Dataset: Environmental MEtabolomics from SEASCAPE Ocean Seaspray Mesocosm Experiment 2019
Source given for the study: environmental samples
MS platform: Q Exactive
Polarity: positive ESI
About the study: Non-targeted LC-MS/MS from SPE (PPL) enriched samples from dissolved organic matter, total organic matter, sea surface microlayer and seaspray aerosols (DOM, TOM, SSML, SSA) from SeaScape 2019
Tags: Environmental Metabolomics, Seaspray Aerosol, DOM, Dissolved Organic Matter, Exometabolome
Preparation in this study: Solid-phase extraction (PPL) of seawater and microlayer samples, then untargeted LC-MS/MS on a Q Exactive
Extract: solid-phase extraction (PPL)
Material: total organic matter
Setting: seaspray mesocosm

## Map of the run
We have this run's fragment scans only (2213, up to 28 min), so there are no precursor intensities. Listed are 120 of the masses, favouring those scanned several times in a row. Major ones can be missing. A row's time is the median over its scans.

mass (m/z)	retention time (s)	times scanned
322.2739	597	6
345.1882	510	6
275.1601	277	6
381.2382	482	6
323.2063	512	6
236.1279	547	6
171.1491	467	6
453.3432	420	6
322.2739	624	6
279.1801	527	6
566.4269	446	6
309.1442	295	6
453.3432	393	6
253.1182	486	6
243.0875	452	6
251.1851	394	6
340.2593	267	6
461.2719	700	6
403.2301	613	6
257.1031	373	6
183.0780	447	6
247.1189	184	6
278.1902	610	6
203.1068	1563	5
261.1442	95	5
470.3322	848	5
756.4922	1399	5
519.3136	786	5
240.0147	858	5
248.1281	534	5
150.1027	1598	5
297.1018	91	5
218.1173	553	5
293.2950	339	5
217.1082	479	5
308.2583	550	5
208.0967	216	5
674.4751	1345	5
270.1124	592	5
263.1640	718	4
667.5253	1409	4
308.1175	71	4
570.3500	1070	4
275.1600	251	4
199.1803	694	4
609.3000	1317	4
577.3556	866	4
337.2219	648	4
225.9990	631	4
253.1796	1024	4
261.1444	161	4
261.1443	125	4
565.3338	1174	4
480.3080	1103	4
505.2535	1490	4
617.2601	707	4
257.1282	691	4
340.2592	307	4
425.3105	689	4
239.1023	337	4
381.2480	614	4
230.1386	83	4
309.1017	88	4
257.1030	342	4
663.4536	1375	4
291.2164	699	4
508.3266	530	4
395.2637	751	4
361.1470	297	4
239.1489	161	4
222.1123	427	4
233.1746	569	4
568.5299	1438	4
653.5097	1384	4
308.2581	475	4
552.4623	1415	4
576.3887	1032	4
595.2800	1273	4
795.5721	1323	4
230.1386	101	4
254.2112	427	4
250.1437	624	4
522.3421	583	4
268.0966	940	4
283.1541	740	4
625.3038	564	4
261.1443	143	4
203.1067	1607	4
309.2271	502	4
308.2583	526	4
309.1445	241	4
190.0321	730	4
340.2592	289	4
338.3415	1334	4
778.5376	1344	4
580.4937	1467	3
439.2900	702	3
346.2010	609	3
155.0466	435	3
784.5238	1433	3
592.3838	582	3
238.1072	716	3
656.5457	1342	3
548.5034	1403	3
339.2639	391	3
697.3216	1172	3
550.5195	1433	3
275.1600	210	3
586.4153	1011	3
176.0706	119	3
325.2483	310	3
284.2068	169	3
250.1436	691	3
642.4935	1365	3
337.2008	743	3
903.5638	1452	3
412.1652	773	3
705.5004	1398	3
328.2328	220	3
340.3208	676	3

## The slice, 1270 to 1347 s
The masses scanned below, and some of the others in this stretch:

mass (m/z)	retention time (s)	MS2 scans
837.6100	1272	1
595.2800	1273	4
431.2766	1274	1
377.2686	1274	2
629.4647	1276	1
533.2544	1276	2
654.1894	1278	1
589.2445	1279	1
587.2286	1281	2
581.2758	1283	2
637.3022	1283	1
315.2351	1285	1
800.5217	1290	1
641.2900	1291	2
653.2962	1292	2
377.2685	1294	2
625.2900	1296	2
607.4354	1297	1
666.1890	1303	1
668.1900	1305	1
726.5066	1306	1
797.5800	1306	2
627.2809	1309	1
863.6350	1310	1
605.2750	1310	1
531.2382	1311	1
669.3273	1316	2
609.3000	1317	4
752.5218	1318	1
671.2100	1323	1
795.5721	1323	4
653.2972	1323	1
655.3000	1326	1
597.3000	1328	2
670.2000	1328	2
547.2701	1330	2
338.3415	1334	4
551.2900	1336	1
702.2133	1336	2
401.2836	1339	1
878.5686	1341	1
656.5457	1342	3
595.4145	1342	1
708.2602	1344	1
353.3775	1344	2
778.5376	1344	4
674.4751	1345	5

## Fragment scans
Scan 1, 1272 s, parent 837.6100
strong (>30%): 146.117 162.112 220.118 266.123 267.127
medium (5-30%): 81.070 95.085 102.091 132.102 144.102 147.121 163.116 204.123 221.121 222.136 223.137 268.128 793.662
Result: Fragments with one fitting formula: 162.112 C7H16NO3+, 146.117 C7H16NO2+, 144.102 C7H14NO2+, 132.102 C6H14NO2+, 102.091 C5H12NO+, 95.085 C7H11+, 81.070 C6H9+. No formula scored well. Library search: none.

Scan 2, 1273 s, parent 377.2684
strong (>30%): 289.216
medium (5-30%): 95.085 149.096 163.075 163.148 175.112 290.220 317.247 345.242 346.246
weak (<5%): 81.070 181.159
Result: Ion C23H37O4+, likely [M+H]+ of C23H36O4; structure open. Confidence 0.83.
Fragment ions:
- 81.070 C6H9+
- 95.085 C7H11+
- 149.096 C10H13O+
- 163.075 C10H11O2+
- 163.148 C12H19+
- 175.112 C12H15O+
- 181.159 C12H21O+
- 289.216 C19H29O2+ (loss of C4H8O2)
- 317.247 C21H33O2+ (loss of C2H4O2)
- 345.242 C22H33O3+ (loss of CH4O)

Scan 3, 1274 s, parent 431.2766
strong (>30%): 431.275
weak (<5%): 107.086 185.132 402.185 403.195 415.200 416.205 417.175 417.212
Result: Best ion formula, uncertain: C24H40NaO5+. Another ion of the same compound would help confirm this.

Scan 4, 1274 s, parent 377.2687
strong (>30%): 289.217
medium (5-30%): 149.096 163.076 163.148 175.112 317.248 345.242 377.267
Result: Ion C23H37O4+, likely [M+H]+ of C23H36O4; structure open. Confidence 0.84.
Fragment ions:
- 149.096 C10H13O+
- 163.076 C10H11O2+
- 163.148 C12H19+
- 175.112 C12H15O+
- 289.217 C19H29O2+ (loss of C4H8O2)
- 317.248 C21H33O2+ (loss of C2H4O2)
- 345.242 C22H33O3+ (loss of CH4O)
- 377.267 C23H37O4+ (precursor)

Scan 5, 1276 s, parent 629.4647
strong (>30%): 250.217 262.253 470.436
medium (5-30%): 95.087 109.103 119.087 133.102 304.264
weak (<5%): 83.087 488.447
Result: Ion C34H66N2O6P+, likely [M+H]+ of C34H65N2O6P; structure open. Confidence 0.98.
Fragment ions:
- 133.102 C10H13+
- 250.217 C16H28NO+
- 262.253 C18H32N+
- 304.264 C20H34NO+
- 470.436 C32H56NO+
- 488.447 C32H58NO2+

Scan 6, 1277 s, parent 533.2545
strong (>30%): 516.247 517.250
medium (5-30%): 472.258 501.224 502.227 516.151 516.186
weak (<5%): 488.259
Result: Best ion formula, uncertain: C33H33N4O3+.

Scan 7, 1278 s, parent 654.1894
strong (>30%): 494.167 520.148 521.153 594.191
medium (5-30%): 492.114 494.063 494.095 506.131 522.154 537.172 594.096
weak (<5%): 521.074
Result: Candidate ion formulas, none certain: C33H31F3N3O6S+ 0.24. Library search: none.

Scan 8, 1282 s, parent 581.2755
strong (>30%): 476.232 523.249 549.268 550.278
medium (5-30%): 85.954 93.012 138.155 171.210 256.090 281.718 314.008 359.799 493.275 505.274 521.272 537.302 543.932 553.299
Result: Best ion formula, uncertain: C34H37N4O5+. This scan alone may not settle the call.

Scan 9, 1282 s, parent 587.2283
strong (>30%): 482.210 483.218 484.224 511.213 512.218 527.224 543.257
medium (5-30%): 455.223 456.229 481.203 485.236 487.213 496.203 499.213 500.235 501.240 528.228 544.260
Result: Best ion formula, uncertain: C35H31N4O5+. This scan alone may not settle the call. Confidence 0.73.
Fragment ions:
- 455.223 C31H27N4+
- 481.203 C32H25N4O+
- 484.224 C32H28N4O+•
- 485.236 C34H31NO2+•
- 487.213 C31H27N4O2+
- 496.203 C33H26N3O2+ (loss of C2H5NO3)
- 499.213 C32H27N4O2+ (loss of C3H4O3)
- 500.235 C33H30N3O2+ (loss of C2HNO3)
- 511.213 C33H27N4O2+ (loss of C2H4O3)
Structure candidates for C35H30N4O5 [M+H]+, most likely first:
- C=CC1=C(C)c2cc3[nH]c(c(C=CC(=O)O)c3C)c3c4nc(cc5[nH]c(cc1n2)c(C)c5C=C)C(C)=C4C(=O)C3C(=O)OC (0.27)
- other (0.73)

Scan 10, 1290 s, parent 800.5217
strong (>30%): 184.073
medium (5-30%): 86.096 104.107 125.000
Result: Best ion formula, uncertain: C44H76NNaO8P+. Confidence 0.81. Likely class: Glycerophospholipids.
Fragment ions:
- 86.096 C5H12N+
- 104.107 C5H14NO+

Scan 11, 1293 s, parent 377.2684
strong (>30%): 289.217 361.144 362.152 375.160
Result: Best ion formula, uncertain: C23H37O4+. This scan alone may not settle the call.

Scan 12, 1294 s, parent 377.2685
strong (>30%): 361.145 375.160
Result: Best ion formula, uncertain: C23H37O4+. This scan alone may not settle the call.

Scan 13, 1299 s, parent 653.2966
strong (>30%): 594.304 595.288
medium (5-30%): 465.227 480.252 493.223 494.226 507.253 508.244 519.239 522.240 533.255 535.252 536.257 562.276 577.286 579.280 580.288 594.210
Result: Best ion formula, uncertain: C37H41N4O7+. This scan alone may not settle the call.

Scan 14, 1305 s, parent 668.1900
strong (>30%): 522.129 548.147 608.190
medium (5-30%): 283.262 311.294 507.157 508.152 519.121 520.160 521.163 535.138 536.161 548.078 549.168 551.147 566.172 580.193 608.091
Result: Candidate ion formulas, none certain: C32H34N3O11S+ 0.16. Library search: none.

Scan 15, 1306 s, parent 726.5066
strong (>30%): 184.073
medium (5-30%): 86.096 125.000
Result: Ion C40H73NO8P+, likely [M+H]+ of C40H72NO8P; structure open. Confidence 0.98.
Fragment ions:
- 86.096 C5H12N+
- 125.000 C2H6O4P+
- 184.073 C5H15NO4P+

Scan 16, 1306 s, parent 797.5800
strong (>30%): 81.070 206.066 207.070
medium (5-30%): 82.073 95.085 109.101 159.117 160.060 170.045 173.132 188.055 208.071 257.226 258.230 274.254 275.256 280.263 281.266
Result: Fragments with one fitting formula: 173.132 C13H17+, 170.045 C7H8NO4+, 160.060 C6H10NO4+, 159.117 C12H15+, 109.101 C8H13+, 95.085 C7H11+, 81.070 C6H9+. No formula scored well. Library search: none.

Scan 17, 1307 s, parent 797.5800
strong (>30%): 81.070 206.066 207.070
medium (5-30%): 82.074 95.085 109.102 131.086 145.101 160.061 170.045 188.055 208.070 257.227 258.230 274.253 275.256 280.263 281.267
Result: Fragments with one fitting formula: 145.101 C11H13+, 95.085 C7H11+, 81.070 C6H9+. No formula scored well. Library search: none.

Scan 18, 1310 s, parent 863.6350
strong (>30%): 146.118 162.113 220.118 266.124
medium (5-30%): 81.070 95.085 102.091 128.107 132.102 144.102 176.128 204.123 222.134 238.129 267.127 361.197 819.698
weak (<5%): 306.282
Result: Fragments with one fitting formula: 162.113 C7H16NO3+, 146.118 C7H16NO2+, 144.102 C7H14NO2+, 132.102 C6H14NO2+, 128.107 C7H14NO+, 102.091 C5H12NO+, 95.085 C7H11+, 81.070 C6H9+. No formula scored well. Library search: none.

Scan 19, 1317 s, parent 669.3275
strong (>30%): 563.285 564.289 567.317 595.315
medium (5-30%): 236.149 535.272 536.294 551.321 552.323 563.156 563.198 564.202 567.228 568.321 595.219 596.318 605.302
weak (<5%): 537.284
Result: Ion C38H45N4O7+, likely [M+H]+ of C38H44N4O7; structure open. Confidence 0.90. Likely class: Tetrapyrroles and derivatives. This scan alone may not settle the call.
Fragment ions:
- 236.149 C10H22NO5+
- 536.294 C37H36N4+•
- 537.284 C32H41O7+
- 563.285 C31H39N4O6+
- 595.315 C37H43N2O5+ (loss of CH2N2O2)
Structure candidates for C38H44N4O7 [M+H]+, most likely first:
- CCc1c(C)c2[nH]c1=Cc1[nH]c3c(c1C)C(=O)C(C)(C(=O)OC)C3=C1NC(=Cc3[nH]c(c(CC(=O)OC)c3C)C=2)C(C)C1CCC(=O)OC (0.19)
- other (0.81)

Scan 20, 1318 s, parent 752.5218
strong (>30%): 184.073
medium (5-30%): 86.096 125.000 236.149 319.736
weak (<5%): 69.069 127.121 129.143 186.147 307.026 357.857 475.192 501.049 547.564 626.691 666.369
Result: [M+H]+ of PC 34:5, C42H74NO8P (rule-based lipid annotation).
Fragment ions:
- 69.069 C5H9+
- 86.096 C5H12N+
- 125.000 C2H6O4P+
- 184.073 C5H15NO4P+
- 236.149 C10H22NO5+

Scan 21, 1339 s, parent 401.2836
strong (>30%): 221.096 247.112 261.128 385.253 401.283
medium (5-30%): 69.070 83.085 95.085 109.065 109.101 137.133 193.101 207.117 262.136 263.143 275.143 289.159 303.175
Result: Candidate ion formulas, none certain: C29H37O+ 0.89. Assuming C29H37O+: assigned ions: 385.253 C28H33O+, 303.175 C22H23O+, 289.159 C21H21O+, 275.143 C20H19O+, 263.143 C19H19O+, 261.128 C19H17O+, 247.112 C18H15O+, 221.096 C16H13O+, 207.117 C16H15+, 193.101 C15H13+, 137.133 C10H17+, 109.101 C8H13+, 109.065 C7H9O+, 95.085 C7H11+, 83.085 C6H11+, 69.070 C5H9+. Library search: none.

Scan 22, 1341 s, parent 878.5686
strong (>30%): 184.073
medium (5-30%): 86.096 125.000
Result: Probably PC 44:12, C52H80NO8P, as [M+H]+. Confidence 0.87.
Fragment ions:
- 86.096 C5H12N+
- 125.000 C2H6O4P+
- 184.073 C5H15NO4P+

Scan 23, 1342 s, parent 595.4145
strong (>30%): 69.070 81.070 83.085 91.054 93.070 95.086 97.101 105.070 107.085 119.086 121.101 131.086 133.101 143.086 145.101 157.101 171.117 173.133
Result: Candidate ion formulas, none certain: C41H55O3+ 0.85. If right, neutral C41H54O3, [M+H]+. Assuming C41H55O3+: assigned ions: 173.133 C13H17+, 171.117 C13H15+, 157.101 C12H13+, 145.101 C11H13+, 143.086 C11H11+, 133.101 C10H13+, 131.086 C10H11+, 121.101 C9H13+, 119.086 C9H11+, 107.085 C8H11+, 105.070 C8H9+, 97.101 C7H13+, 95.086 C7H11+, 93.070 C7H9+, 91.054 C7H7+, 83.085 C6H11+, 81.070 C6H9+, 69.070 C5H9+. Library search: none.

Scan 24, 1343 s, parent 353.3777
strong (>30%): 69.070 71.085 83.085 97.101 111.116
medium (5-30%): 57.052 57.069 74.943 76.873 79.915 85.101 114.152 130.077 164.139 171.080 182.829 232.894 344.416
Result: A weak lead: FOH 24:1, C24H48O, [M+H]+. Confidence 0.54.
Fragment ions:
- 57.069 C4H9+
- 69.070 C5H9+
- 71.085 C5H11+
- 83.085 C6H11+
- 85.101 C6H13+
- 97.101 C7H13+
- 111.116 C8H15+

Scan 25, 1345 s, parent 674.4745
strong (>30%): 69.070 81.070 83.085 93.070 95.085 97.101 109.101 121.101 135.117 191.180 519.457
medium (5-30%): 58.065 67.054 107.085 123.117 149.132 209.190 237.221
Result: Ion C36H69NO8P+, likely [M+H]+ of C36H68NO8P; structure open. Confidence 1.00. Likely class: Glycerophospholipids.
Fragment ions:
- 58.065 C3H8N+
- 67.054 C5H7+
- 69.070 C5H9+
- 81.070 C6H9+
- 83.085 C6H11+
- 93.070 C7H9+
- 95.085 C7H11+
- 97.101 C7H13+
- 107.085 C8H11+
- 109.101 C8H13+
- 121.101 C9H13+
- 123.117 C9H15+
- 135.117 C10H15+
- 149.132 C11H17+
- 191.180 C14H23+
- 209.190 C14H25O+
- 237.221 C16H29O+
Structure candidates for C36H68NO8P [M+H]+, most likely first:
- CCCCC=CCCCCCCCC(=O)OC(COC(=O)CCCCCCCC=CCCCCCC)COP(=O)(O)OCCNC (0.11)
- CCCCC=CCCCCCCCC(=O)OCC(COP(=O)(O)OCCNC)OC(=O)CCCCCCCC=CCCCCCC (0.11)
- other (0.78)

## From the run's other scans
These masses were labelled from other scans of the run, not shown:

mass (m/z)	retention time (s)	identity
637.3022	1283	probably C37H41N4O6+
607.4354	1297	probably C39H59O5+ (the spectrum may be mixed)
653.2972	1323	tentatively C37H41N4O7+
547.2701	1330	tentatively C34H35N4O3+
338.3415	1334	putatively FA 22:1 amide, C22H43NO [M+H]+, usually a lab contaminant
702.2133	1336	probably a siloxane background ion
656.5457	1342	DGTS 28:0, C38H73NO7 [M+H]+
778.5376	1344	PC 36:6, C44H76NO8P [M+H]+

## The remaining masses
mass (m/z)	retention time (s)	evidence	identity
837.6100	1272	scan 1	unlabelled
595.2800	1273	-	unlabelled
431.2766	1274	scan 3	tentatively C24H40NaO5+
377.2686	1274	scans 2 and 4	probably C23H36O4 [M+H]+
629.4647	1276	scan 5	probably C34H65N2O6P [M+H]+
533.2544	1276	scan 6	tentatively C33H33N4O3+
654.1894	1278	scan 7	unlabelled
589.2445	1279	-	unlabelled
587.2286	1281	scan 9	tentatively C35H31N4O5+
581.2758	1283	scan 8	tentatively C34H37N4O5+
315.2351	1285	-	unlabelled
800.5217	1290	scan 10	tentatively C44H76NNaO8P+
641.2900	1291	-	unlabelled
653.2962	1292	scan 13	tentatively C37H41N4O7+
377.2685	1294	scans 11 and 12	tentatively C23H37O4+
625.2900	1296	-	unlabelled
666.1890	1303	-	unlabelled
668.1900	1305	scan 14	unlabelled
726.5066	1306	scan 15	probably C40H72NO8P [M+H]+
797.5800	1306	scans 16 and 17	unlabelled
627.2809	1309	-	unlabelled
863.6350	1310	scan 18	unlabelled
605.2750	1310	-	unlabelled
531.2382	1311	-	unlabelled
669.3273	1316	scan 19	probably C38H44N4O7 [M+H]+
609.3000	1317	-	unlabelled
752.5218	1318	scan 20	PC 34:5, C42H74NO8P [M+H]+
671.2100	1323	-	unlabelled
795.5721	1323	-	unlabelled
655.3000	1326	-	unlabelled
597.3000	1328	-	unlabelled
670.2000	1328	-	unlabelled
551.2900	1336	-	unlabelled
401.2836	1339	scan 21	unlabelled
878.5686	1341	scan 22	likely PC 44:12, C52H80NO8P [M+H]+
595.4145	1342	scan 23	unlabelled
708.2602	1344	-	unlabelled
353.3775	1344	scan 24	tentatively FOH 24:1, C24H48O [M+H]+
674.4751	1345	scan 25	probably C36H68NO8P [M+H]+